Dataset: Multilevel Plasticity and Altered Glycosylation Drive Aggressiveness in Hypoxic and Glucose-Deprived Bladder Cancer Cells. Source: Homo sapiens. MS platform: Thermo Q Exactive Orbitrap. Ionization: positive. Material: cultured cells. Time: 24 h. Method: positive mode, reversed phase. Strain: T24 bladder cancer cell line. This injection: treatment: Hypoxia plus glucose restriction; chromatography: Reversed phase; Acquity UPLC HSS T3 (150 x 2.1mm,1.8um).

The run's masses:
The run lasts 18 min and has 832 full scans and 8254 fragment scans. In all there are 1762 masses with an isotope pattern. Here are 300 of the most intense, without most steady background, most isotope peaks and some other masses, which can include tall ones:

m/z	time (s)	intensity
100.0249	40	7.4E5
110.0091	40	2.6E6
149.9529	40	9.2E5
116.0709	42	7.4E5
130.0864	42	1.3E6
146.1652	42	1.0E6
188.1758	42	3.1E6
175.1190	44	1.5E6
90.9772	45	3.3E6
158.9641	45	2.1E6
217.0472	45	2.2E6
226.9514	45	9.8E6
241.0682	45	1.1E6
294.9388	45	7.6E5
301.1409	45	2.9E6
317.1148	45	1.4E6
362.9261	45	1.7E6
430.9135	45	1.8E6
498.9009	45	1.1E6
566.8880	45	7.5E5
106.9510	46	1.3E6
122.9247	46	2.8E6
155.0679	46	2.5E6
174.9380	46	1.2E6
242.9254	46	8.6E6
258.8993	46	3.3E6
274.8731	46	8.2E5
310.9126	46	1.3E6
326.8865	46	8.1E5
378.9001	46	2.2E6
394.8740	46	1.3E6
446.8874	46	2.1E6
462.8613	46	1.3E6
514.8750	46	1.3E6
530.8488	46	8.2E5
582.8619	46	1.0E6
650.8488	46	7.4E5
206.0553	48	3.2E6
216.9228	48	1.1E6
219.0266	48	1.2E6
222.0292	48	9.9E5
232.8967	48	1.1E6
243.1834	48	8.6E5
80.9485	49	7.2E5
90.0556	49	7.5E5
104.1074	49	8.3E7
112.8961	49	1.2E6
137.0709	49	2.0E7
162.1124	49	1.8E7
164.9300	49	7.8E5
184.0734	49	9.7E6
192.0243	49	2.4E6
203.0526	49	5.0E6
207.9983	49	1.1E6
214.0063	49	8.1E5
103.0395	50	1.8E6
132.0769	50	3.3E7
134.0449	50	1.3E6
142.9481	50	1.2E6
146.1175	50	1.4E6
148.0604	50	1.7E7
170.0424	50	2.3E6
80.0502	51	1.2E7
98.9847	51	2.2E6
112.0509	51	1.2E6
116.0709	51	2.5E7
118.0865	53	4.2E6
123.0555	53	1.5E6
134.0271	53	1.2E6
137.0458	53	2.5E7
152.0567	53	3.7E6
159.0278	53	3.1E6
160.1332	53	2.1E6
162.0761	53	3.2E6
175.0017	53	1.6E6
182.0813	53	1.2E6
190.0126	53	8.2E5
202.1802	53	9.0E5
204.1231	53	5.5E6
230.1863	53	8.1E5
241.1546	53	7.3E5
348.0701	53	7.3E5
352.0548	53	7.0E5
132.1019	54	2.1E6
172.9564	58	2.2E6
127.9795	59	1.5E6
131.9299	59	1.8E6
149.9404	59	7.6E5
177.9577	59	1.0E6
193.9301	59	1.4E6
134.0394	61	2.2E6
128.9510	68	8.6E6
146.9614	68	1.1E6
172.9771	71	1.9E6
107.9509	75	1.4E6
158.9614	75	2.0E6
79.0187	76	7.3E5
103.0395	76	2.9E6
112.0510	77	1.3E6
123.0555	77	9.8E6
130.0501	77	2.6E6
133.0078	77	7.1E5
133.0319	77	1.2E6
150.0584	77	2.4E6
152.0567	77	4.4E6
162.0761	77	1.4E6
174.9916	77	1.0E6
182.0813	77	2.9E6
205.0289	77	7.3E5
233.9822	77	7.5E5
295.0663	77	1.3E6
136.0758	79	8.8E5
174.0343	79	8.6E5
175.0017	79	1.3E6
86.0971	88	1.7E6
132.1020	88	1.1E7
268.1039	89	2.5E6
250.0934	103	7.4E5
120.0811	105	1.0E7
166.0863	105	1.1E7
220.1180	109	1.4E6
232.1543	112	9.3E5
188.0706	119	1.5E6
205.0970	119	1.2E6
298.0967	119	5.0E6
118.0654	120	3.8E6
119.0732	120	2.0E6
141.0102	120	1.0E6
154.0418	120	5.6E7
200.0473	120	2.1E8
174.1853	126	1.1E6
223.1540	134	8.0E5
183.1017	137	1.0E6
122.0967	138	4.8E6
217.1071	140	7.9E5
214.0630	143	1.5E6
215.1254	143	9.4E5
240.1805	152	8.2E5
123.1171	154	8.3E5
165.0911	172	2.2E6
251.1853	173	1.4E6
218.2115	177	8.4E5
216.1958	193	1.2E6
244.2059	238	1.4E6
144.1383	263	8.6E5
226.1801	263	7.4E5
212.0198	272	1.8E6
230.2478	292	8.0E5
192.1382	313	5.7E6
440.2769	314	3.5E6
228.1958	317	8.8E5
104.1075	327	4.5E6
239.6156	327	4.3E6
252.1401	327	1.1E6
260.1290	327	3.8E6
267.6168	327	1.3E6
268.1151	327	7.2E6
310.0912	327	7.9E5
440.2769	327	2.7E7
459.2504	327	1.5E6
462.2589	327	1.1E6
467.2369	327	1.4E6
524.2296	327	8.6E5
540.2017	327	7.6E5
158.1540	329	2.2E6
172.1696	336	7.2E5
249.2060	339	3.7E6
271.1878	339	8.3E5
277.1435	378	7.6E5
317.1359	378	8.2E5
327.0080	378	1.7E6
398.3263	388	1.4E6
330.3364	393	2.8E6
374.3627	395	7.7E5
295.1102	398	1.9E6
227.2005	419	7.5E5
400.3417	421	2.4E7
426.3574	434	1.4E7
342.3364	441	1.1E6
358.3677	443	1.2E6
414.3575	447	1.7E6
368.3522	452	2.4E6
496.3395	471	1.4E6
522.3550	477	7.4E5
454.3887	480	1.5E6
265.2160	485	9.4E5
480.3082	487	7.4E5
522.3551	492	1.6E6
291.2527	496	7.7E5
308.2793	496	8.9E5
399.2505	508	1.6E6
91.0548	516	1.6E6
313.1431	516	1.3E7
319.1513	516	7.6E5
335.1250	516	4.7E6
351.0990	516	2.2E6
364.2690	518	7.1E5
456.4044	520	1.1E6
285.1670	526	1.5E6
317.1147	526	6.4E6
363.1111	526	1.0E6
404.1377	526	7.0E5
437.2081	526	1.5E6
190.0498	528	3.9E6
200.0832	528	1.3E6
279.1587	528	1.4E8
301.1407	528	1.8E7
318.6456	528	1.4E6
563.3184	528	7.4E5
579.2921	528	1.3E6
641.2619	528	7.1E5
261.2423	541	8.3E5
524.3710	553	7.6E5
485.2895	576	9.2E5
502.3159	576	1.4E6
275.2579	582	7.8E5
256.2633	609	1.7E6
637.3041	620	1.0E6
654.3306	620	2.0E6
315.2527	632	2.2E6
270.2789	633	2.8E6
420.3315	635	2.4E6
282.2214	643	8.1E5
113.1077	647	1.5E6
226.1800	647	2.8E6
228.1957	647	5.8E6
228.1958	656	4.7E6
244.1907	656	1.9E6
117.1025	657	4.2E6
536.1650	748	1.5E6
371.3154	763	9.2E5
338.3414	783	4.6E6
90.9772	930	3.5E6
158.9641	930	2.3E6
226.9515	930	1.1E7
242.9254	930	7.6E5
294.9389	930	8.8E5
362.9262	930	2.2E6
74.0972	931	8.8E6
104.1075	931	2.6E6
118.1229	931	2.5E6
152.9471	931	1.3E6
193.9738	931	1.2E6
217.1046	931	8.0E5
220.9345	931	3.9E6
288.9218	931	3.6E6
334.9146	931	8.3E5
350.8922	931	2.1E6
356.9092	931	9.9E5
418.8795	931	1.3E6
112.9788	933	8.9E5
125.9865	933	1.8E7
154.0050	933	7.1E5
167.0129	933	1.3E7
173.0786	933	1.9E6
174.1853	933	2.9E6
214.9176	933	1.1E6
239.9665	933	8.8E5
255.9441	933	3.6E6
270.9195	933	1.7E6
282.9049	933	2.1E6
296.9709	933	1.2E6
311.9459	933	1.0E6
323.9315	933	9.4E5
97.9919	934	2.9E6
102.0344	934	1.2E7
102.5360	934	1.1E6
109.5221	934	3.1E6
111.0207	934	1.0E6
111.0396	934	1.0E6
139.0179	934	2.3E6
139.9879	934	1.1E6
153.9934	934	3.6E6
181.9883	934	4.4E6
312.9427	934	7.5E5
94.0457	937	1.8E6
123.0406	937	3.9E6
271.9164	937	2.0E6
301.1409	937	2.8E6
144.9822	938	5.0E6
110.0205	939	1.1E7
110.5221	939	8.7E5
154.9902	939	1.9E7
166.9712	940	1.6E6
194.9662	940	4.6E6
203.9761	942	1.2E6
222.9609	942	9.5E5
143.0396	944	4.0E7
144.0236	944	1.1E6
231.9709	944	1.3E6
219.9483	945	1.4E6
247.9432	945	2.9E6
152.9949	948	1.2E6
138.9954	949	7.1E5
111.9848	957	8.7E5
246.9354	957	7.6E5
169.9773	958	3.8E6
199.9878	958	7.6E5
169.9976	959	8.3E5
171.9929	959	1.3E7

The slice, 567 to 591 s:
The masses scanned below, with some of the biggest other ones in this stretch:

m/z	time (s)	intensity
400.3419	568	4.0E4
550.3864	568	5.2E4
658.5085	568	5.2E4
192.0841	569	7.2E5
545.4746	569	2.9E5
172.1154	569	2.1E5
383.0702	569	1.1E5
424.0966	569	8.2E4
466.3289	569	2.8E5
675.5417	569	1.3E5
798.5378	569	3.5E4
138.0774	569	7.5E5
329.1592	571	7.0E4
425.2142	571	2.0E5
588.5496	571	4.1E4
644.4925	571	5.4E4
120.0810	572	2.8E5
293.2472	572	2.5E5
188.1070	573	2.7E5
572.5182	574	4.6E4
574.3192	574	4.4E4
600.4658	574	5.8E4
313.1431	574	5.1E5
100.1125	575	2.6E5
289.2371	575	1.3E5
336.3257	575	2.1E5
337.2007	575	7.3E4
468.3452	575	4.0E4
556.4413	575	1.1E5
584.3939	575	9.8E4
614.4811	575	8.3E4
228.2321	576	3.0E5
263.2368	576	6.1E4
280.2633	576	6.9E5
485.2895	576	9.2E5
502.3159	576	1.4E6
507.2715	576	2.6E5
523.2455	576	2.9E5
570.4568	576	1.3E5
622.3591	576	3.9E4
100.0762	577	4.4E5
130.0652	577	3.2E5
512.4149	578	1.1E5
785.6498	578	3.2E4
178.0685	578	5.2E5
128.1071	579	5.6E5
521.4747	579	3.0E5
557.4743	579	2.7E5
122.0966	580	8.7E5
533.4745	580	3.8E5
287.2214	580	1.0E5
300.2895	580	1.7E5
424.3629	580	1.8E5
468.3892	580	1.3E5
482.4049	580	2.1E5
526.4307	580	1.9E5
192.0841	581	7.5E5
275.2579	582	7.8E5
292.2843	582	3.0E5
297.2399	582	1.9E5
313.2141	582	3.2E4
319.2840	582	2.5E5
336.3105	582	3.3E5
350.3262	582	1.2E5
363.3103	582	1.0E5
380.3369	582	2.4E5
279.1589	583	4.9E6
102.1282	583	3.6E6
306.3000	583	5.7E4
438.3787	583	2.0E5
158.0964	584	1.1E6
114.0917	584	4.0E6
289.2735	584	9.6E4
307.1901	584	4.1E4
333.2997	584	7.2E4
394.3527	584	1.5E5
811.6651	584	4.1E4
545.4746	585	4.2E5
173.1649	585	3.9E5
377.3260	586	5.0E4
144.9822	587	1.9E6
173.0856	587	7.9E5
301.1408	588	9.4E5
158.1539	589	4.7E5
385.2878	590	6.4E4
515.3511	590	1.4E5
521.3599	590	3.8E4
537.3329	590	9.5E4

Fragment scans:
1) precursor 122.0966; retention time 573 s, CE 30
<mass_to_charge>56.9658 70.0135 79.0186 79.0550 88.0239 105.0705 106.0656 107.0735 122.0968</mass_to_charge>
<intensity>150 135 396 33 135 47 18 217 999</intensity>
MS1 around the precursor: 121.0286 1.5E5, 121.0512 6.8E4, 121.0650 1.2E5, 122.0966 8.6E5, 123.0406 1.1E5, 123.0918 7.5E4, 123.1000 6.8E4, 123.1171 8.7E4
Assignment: Ion C8H12N+, likely [M+H]+ of C8H11N; structure open.

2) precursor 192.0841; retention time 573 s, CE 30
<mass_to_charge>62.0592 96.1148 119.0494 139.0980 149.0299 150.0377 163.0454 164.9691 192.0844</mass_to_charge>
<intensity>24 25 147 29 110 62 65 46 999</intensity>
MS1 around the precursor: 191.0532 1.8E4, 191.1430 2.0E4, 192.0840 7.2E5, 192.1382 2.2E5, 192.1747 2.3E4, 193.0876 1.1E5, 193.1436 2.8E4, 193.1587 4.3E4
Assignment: Best ion formula, uncertain: C11H14NS+. This spectrum alone may not be enough to confirm it.

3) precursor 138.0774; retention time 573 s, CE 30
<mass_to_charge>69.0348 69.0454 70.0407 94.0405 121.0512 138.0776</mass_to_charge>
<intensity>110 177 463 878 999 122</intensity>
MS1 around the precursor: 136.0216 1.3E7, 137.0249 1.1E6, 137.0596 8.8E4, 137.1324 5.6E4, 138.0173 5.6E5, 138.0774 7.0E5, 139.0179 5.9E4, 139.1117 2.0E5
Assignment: Ion C5H8N5+, likely [M+H]+ of C5H7N5; structure open. The spectrum may be mixed.
Peaks: 69.0454 C3H5N2+ (C2H3N3 lost); 94.0405 C4H4N3+ (CH4N2 lost); 121.0512 C5H5N4+ (NH3 lost); 138.0776 precursor

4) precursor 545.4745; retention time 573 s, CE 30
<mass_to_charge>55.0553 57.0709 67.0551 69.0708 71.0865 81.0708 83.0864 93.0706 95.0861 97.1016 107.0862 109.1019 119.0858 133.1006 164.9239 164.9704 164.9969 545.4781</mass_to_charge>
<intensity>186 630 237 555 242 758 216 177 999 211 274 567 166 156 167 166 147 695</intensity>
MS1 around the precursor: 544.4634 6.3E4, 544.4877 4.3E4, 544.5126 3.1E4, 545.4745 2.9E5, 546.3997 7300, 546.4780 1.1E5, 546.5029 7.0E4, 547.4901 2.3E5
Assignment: Small ions: 119.0858 C9H11+, 109.1019 C8H13+, 107.0862 C8H11+, 97.1016 C7H13+, 95.0861 C7H11+, 93.0706 C7H9+, 83.0864 C6H11+, 81.0708 C6H9+, 71.0865 C5H11+, 69.0708 C5H9+, 67.0551 C5H7+, 57.0709 C4H9+. Tentative formulas, best first: C36H65OS+, score 0.16. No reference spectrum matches.

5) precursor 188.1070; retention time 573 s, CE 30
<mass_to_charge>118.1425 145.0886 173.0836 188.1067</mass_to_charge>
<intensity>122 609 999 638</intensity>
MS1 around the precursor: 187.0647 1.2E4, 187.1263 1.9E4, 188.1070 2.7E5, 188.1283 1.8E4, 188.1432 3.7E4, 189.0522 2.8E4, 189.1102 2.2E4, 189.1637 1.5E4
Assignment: Best ion formula, uncertain: C12H14NO+.
Peaks: 145.0886 C10H11N+•; 173.0836 C11H11NO+•; 188.1067 precursor

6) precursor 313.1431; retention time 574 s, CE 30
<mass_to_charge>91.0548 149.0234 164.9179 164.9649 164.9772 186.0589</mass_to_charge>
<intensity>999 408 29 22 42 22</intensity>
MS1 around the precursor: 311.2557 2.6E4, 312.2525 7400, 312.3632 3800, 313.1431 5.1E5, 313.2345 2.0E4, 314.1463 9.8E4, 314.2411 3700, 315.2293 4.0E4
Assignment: Tentatively Benzyl butyl phthalate, CCCCOC(=O)c1ccccc1C(=O)OCc1ccccc1 or a related isomer (C19H20O4, [M+H]+). Likely class: Benzene and substituted derivatives.
Peaks: 91.0548 C7H7+; 149.0234 C8H5O3+

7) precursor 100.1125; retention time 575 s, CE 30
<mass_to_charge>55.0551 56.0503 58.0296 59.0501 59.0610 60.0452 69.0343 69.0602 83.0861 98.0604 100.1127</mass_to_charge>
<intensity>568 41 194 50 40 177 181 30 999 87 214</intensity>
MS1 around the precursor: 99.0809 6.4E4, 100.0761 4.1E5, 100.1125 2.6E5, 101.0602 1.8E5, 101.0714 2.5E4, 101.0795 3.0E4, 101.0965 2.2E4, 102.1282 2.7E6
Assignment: Best ion formula, uncertain: C6H14N+. This spectrum alone may not be enough to confirm it. The spectrum may be mixed.
Peaks: 55.0551 C4H7+ (C2H7N lost); 56.0503 C3H6N+ (C3H8 lost); 83.0861 C6H11+ (NH3 lost); 100.1127 precursor

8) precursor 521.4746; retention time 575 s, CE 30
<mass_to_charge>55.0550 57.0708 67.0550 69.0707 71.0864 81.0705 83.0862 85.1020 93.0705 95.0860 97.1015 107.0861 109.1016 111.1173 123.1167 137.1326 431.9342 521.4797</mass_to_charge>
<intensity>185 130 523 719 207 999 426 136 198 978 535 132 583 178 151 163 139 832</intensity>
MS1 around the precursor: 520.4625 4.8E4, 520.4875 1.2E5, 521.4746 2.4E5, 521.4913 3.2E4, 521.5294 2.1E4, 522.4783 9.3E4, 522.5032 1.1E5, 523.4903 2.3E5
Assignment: Small ions: 137.1326 C10H17+, 123.1167 C9H15+, 111.1173 C8H15+, 109.1016 C8H13+, 107.0861 C8H11+, 97.1015 C7H13+, 95.0860 C7H11+, 93.0705 C7H9+, 85.1020 C6H13+, 83.0862 C6H11+, 81.0705 C6H9+, 71.0864 C5H11+, 69.0707 C5H9+, 67.0550 C5H7+, 57.0708 C4H9+, 55.0550 C4H7+. Tentative formulas, best first: C34H65OS+, score 0.10. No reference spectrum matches.

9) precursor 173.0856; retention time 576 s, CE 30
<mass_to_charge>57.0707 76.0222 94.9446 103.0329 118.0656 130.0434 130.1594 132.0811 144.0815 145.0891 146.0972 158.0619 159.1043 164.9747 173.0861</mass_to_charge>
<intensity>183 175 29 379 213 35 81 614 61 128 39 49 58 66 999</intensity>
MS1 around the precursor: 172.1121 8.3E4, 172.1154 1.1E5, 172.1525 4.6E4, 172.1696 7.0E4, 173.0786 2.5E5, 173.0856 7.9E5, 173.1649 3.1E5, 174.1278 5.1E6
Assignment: Best ion formula, uncertain: C6H13N4S+.

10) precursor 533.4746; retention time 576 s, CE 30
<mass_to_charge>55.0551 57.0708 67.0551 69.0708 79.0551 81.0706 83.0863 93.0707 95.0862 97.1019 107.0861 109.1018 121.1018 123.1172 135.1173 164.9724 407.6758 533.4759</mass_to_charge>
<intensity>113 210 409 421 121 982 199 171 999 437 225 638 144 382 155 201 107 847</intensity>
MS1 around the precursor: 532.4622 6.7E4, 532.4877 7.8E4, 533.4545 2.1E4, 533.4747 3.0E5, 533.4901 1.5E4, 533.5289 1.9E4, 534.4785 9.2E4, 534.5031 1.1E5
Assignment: Small ions: 135.1173 C10H15+, 123.1172 C9H15+, 121.1018 C9H13+, 109.1018 C8H13+, 107.0861 C8H11+, 97.1019 C7H13+, 95.0862 C7H11+, 93.0707 C7H9+, 83.0863 C6H11+, 81.0706 C6H9+, 79.0551 C6H7+, 69.0708 C5H9+, 67.0551 C5H7+, 57.0708 C4H9+, 55.0551 C4H7+. Tentative formulas, best first: C35H65OS+, score 0.35. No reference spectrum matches.

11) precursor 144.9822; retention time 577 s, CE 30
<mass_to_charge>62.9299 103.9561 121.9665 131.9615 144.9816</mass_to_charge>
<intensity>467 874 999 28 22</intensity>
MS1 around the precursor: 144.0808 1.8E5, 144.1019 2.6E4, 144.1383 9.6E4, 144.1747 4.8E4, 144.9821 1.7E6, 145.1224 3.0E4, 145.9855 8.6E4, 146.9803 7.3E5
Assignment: Likely inorganic or metal-containing ion.

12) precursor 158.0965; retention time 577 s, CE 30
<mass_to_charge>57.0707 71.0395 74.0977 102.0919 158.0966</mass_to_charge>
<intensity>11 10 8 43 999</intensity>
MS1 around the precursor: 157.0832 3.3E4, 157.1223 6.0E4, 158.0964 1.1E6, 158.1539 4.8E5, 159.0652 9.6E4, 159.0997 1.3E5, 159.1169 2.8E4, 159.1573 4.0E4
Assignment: Best ion formula, uncertain: C11H12N+. This scan alone may not settle the call.

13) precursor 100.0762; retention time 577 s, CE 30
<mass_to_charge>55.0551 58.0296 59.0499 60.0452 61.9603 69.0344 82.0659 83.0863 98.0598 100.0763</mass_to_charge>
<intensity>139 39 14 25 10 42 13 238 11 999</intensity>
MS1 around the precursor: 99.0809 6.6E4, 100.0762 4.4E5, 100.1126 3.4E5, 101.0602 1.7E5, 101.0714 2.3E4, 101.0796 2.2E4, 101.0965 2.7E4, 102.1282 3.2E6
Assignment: Best ion formula, uncertain: C5H10NO+.
Peaks: 55.0551 C4H7+ (CH3NO lost); 58.0296 C2H4NO+ (C3H6 lost); 59.0499 C3H7O+ (C2H3N lost); 60.0452 C2H6NO+ (C3H4 lost); 69.0344 C4H5O+ (CH5N lost); 82.0659 C5H8N+ (H2O lost); 100.0763 precursor
Candidates for C5H9NO [M+H]+, with the chance of each: alpha-Valerolactam, CCCC1NC1=O, p=10%; other, p=90%

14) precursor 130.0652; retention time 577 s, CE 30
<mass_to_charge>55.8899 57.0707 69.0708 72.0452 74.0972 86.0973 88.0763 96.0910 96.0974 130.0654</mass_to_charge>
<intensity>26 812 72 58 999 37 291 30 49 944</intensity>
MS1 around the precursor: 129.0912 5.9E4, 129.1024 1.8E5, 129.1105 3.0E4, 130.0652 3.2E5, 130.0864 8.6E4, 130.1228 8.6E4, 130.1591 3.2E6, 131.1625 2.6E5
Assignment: Small ions: 69.0708 C5H9+, 57.0707 C4H9+. No confident formula. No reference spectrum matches. The spectrum may be mixed.

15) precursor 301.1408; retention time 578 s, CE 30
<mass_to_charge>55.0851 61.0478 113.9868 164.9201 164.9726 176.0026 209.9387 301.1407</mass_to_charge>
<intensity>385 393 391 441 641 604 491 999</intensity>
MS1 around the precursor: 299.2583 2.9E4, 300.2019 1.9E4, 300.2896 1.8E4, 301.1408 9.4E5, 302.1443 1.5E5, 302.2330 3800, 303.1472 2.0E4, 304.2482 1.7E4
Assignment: Composition C16H22NaO4+; not identified further. Another ion of the same compound would help confirm this. Much of the strong signal is not assigned to this ion.

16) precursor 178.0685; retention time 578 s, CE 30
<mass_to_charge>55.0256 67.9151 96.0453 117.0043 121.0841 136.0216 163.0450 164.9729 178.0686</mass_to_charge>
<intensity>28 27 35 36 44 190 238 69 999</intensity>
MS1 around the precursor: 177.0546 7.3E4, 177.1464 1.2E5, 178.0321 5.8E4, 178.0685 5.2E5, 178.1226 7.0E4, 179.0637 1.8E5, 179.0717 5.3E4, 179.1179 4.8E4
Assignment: Composition C10H12NS+; not identified further. This scan alone may not settle the call.
Peaks: 136.0216 C7H6NS+ (C3H6 lost); 163.0450 C9H9NS+•; 178.0686 precursor

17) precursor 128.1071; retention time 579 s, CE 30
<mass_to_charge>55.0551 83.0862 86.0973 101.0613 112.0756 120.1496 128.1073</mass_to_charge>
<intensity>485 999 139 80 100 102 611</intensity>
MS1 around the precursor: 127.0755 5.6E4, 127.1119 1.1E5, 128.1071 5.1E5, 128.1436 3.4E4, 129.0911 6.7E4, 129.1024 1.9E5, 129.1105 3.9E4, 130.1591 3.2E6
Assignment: Likely N-Cyclohexylformamide, O=CNC1CCCCC1 (C7H13NO, [M+H]+).
Peaks: 55.0551 C4H7+ (C3H7NO lost); 83.0862 C6H11+ (CH3NO lost); 86.0973 C5H12N+ (C2H2O lost); 112.0756 C6H10NO+ (CH4 lost); 128.1073 precursor
Candidates for C7H13NO [M+H]+, with the chance of each: N-Cyclohexylformamide, O=CNC1CCCCC1, p=75%; other, p=25%

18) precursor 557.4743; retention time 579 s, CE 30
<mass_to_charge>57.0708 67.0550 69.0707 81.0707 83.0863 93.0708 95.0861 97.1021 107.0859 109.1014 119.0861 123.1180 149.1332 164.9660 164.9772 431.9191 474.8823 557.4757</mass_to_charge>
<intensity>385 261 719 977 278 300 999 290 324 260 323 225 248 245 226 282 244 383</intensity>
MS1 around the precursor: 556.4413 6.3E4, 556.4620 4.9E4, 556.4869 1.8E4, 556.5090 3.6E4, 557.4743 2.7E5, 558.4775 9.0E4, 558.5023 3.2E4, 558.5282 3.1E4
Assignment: Small ions: 149.1332 C11H17+, 123.1180 C9H15+, 119.0861 C9H11+, 109.1014 C8H13+, 107.0859 C8H11+, 97.1021 C7H13+, 95.0861 C7H11+, 93.0708 C7H9+, 83.0863 C6H11+, 81.0707 C6H9+, 69.0707 C5H9+, 67.0550 C5H7+, 57.0708 C4H9+. No confident formula. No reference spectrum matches.

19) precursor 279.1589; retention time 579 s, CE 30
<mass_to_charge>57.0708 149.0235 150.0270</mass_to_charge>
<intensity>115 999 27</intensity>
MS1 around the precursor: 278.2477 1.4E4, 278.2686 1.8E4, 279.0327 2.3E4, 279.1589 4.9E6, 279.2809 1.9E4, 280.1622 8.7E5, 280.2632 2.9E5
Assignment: Tentatively Dibutyl phthalate, CCCCOC(=O)c1ccccc1C(=O)OCCCC or a related isomer (C16H22O4, [M+H]+). Likely class: Benzene and substituted derivatives.
Peaks: 57.0708 C4H9+; 149.0235 C8H5O3+

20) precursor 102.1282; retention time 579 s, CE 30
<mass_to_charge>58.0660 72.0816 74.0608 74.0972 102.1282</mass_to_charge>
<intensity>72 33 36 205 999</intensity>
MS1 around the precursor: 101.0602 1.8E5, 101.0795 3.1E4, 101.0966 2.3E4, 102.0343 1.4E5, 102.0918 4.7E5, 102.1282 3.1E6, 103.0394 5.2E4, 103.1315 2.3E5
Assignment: Likely Triethylamine, CCN(CC)CC (C6H15N, [M+H]+). Likely class: Organonitrogen compounds.
Peaks: 58.0660 C3H8N+ (C3H8 lost); 72.0816 C4H10N+ (C2H6 lost); 74.0972 C4H12N+ (C2H4 lost); 102.1282 precursor
Candidates for C6H15N [M+H]+, with the chance of each: Triethylamine, CCN(CC)CC, p=77%; other, p=23%

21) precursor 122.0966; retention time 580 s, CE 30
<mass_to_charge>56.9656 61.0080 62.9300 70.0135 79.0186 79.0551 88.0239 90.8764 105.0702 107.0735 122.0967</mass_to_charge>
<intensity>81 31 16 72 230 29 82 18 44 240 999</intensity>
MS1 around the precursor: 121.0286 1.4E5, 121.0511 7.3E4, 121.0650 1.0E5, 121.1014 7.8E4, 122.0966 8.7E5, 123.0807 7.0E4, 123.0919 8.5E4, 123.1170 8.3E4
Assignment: Ion C8H12N+, likely [M+H]+ of C8H11N; structure open.

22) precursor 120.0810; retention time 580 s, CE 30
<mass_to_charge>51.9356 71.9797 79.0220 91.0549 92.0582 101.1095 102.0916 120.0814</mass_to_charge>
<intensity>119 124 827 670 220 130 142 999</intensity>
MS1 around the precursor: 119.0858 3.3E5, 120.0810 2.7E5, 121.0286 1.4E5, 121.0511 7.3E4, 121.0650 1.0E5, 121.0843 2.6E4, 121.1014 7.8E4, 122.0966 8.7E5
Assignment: Composition C8H10N+; not identified further. This scan alone may not settle the call.

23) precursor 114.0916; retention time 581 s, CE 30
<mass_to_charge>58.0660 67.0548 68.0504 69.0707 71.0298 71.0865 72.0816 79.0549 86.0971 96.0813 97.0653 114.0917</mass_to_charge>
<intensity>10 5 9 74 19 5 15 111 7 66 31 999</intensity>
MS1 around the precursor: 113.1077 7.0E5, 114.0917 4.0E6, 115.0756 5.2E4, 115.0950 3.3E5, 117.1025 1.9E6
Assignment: Likely Caprolactam, OC1=NCCCCC1 (C6H11NO, [M+H]+).
Peaks: 58.0660 C3H8N+ (C3H4O lost); 67.0548 C5H7+ (CH5NO lost); 68.0504 C4H6N+ (C2H6O lost); 69.0707 C5H9+ (CH3NO lost); 71.0865 C5H11+ (HNCO lost); 72.0816 C4H10N+ (C2H2O lost); 79.0549 C6H7+ (H2O + NH3 lost); 86.0971 C5H12N+ (CO lost); 96.0813 C6H10N+ (H2O lost); 97.0653 C6H9O+ (NH3 lost); 114.0917 precursor
Candidates for C6H11NO [M+H]+, with the chance of each: Caprolactam, OC1=NCCCCC1, p=72%; other, p=28%

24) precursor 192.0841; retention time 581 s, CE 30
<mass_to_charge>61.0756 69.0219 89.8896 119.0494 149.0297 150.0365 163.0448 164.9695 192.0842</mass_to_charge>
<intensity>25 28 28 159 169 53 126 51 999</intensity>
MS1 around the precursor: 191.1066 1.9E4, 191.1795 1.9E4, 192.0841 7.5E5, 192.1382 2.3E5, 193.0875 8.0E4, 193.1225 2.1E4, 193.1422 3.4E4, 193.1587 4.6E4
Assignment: Best ion formula, uncertain: C11H14NS+. This spectrum alone may not be enough to confirm it.

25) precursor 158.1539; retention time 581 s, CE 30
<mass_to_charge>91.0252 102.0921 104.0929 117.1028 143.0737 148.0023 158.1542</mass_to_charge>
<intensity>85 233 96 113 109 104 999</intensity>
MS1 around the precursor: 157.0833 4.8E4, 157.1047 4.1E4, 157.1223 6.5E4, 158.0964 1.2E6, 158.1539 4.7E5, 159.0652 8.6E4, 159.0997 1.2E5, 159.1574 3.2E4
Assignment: Best ion formula, uncertain: C9H20NO+. The spectrum may be mixed.

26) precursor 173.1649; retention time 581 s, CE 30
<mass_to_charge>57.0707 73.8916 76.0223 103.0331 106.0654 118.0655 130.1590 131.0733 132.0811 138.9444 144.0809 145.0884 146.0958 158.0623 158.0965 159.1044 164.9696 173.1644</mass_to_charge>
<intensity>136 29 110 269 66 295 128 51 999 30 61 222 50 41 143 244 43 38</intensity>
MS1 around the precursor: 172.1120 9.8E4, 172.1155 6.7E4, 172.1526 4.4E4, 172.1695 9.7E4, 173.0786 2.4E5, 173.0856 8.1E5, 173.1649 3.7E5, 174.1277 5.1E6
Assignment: Best ion formula, uncertain: C9H21N2O+. This spectrum alone may not be enough to confirm it. Much of the strong signal is not assigned to this ion. The spectrum may be mixed.

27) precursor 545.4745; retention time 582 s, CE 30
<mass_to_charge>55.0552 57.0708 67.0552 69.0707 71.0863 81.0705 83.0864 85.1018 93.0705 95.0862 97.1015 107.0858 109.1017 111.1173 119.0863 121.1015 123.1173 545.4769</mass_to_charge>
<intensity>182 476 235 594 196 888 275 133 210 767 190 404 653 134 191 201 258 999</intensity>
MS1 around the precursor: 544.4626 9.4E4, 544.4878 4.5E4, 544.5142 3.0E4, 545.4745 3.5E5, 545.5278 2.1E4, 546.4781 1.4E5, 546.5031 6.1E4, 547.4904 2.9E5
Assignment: Tentative formulas, best first: C36H65OS+, score 0.59. Assuming C36H65OS+: assigned product ions: 123.1173 C9H15+, 121.1015 C9H13+, 119.0863 C9H11+, 111.1173 C8H15+, 109.1017 C8H13+, 107.0858 C8H11+, 97.1015 C7H13+, 95.0862 C7H11+, 93.0705 C7H9+, 85.1018 C6H13+, 83.0864 C6H11+, 81.0705 C6H9+, 71.0863 C5H11+, 69.0707 C5H9+, 67.0552 C5H7+, 57.0708 C4H9+, 55.0552 C4H7+. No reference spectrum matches.

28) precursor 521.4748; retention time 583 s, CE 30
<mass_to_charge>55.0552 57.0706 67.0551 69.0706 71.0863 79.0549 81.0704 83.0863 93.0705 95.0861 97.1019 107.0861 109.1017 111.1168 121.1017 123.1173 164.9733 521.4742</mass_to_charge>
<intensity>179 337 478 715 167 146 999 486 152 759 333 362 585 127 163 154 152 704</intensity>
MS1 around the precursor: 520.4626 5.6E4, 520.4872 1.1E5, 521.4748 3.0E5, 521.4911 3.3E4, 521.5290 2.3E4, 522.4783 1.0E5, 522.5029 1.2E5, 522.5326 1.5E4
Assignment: Small ions: 123.1173 C9H15+, 121.1017 C9H13+, 111.1168 C8H15+, 109.1017 C8H13+, 107.0861 C8H11+, 97.1019 C7H13+, 95.0861 C7H11+, 93.0705 C7H9+, 83.0863 C6H11+, 81.0704 C6H9+, 79.0549 C6H7+, 71.0863 C5H11+, 69.0706 C5H9+, 67.0551 C5H7+, 57.0706 C4H9+, 55.0552 C4H7+. Tentative formulas, best first: C34H65OS+, score 0.39. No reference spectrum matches.

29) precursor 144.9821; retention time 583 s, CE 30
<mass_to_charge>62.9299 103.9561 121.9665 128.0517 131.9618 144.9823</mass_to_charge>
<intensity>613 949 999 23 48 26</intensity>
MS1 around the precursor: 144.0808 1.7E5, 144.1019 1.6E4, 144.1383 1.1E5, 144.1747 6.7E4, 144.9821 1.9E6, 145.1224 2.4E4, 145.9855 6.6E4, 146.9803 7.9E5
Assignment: Likely inorganic or metal-containing ion.

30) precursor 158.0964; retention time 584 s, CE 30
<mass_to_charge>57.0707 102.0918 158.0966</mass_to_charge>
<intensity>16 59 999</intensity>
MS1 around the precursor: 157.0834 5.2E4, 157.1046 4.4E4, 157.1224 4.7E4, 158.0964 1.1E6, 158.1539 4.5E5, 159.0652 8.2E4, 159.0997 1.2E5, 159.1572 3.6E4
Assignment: Best ion formula, uncertain: C11H12N+. This scan alone may not settle the call.

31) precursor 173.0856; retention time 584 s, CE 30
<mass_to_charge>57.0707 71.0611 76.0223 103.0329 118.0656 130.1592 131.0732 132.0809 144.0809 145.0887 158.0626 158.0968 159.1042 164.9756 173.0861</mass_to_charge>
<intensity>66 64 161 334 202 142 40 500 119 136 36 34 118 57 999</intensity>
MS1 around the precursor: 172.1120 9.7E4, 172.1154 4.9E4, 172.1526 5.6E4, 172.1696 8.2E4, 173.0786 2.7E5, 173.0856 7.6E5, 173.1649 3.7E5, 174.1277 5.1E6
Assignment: Best ion formula, uncertain: C6H13N4S+.

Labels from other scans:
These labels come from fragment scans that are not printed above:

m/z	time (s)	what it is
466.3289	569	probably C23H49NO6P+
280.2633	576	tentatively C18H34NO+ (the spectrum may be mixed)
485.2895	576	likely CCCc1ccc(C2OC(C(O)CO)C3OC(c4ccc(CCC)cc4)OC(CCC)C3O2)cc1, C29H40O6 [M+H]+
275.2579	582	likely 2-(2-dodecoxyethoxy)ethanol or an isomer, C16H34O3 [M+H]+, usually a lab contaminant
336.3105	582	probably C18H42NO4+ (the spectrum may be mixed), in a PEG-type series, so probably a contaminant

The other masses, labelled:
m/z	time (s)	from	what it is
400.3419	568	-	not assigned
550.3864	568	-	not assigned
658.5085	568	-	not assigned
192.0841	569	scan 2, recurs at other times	tentatively C11H14NS+ (perhaps background, or a peak's tail)
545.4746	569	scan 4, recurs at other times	not assigned (perhaps background, or a peak's tail)
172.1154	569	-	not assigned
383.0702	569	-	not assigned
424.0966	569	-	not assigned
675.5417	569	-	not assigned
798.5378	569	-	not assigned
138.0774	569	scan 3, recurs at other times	probably C5H7N5 [M+H]+ (the spectrum may be mixed) (perhaps background, or a peak's tail)
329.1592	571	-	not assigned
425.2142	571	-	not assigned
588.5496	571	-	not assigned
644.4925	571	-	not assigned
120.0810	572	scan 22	probably C8H10N+
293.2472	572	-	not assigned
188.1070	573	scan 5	tentatively C12H14NO+
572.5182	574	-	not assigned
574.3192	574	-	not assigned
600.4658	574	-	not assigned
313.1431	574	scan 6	tentatively Benzyl butyl phthalate or an isomer, C19H20O4 [M+H]+, usually a lab contaminant
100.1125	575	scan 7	tentatively C6H14N+ (the spectrum may be mixed)
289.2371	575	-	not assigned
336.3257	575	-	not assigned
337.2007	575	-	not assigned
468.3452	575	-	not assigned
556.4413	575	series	likely a PEG-type polymer or detergent, one of a series 44.026 Da apart in neutral mass
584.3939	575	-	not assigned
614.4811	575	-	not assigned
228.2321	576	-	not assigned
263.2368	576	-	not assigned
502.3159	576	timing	probably [M+NH4]+ of the molecule that gives 485.2895 (C29H40O6)
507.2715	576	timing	probably [M+Na]+ of the molecule that gives 485.2895 (C29H40O6)
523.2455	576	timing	probably [M+K]+ of the molecule that gives 485.2895 (C29H40O6)
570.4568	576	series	likely a PEG-type polymer or detergent, one of a series 44.026 Da apart in neutral mass
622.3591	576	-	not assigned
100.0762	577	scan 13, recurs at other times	tentatively C5H10NO+ (perhaps background, or a peak's tail)
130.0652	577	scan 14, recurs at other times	not assigned (perhaps background, or a peak's tail)
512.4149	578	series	likely a PEG-type polymer or detergent, one of a series 44.026 Da apart in neutral mass
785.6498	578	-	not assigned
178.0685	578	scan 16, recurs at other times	probably C10H12NS+ (perhaps background, or a peak's tail)
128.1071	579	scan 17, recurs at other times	likely N-Cyclohexylformamide, C7H13NO [M+H]+ (perhaps background, or a peak's tail)
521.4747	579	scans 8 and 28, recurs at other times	not assigned (perhaps background, or a peak's tail)
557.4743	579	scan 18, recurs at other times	not assigned (perhaps background, or a peak's tail)
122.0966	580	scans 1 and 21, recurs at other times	probably C8H11N [M+H]+ (perhaps background, or a peak's tail)
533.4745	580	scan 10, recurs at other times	not assigned (perhaps background, or a peak's tail)
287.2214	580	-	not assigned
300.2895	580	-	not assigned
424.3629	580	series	likely a PEG-type polymer or detergent, one of a series 44.026 Da apart in neutral mass
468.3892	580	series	likely a PEG-type polymer or detergent, one of a series 44.026 Da apart in neutral mass
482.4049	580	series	likely a PEG-type polymer or detergent, one of a series 44.026 Da apart in neutral mass
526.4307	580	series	likely a PEG-type polymer or detergent, one of a series 44.026 Da apart in neutral mass
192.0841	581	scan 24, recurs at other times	tentatively C11H14NS+ (perhaps background, or a peak's tail)
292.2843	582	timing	probably [M+NH4]+ of the molecule that gives 275.2579 (likely 2-(2-dodecoxyethoxy)ethanol or an isomer), usually a lab contaminant
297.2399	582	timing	probably [M+Na]+ of the molecule that gives 275.2579 (likely 2-(2-dodecoxyethoxy)ethanol or an isomer), usually a lab contaminant
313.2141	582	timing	probably [M+K]+ of the molecule that gives 275.2579 (likely 2-(2-dodecoxyethoxy)ethanol or an isomer), usually a lab contaminant
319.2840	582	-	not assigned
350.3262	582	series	likely a PEG-type polymer or detergent, one of a series 44.026 Da apart in neutral mass
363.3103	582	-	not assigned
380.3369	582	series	likely a PEG-type polymer or detergent, one of a series 44.026 Da apart in neutral mass
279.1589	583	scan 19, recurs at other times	tentatively Dibutyl phthalate or an isomer, C16H22O4 [M+H]+, usually a lab contaminant (perhaps background, or a peak's tail)
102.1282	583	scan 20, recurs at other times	likely Triethylamine, C6H15N [M+H]+, usually a lab contaminant (perhaps background, or a peak's tail)
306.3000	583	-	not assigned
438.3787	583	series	likely a PEG-type polymer or detergent, one of a series 44.026 Da apart in neutral mass
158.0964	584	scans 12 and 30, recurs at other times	tentatively C11H12N+ (perhaps background, or a peak's tail)
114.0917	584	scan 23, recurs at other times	likely Caprolactam, C6H11NO [M+H]+, usually a lab contaminant (perhaps background, or a peak's tail)
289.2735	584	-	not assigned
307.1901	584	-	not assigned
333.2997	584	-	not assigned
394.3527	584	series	likely a PEG-type polymer or detergent, one of a series 44.026 Da apart in neutral mass
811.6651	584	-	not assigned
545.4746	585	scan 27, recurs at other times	not assigned (perhaps background, or a peak's tail)
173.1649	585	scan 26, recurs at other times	tentatively C9H21N2O+ (the spectrum may be mixed) (perhaps background, or a peak's tail)
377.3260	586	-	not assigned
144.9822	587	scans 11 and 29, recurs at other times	probably an inorganic or metal-containing ion (perhaps background, or a peak's tail)
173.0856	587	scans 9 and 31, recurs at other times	tentatively C6H13N4S+ (perhaps background, or a peak's tail)
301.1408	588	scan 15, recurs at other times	probably C16H22NaO4+ (the spectrum may be mixed) (perhaps background, or a peak's tail)
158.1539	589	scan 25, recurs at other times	tentatively C9H20NO+ (the spectrum may be mixed) (perhaps background, or a peak's tail)
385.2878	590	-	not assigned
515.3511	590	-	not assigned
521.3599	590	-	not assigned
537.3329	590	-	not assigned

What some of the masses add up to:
- At 576 s, 4 masses probably come from one molecule, likely CCCc1ccc(C2OC(C(O)CO)C3OC(c4ccc(CCC)cc4)OC(CCC)C3O2)cc1 (C29H40O6): 485.2895 [M+H]+, 507.2715 [M+Na]+, 502.3159 [M+NH4]+ and 523.2455 [M+K]+.
- At 582 s, 4 masses probably come from one molecule, likely 2-(2-dodecoxyethoxy)ethanol or an isomer (C16H34O3), usually a lab contaminant: 275.2579 [M+H]+, 297.2399 [M+Na]+, 292.2843 [M+NH4]+ and 313.2141 [M+K]+.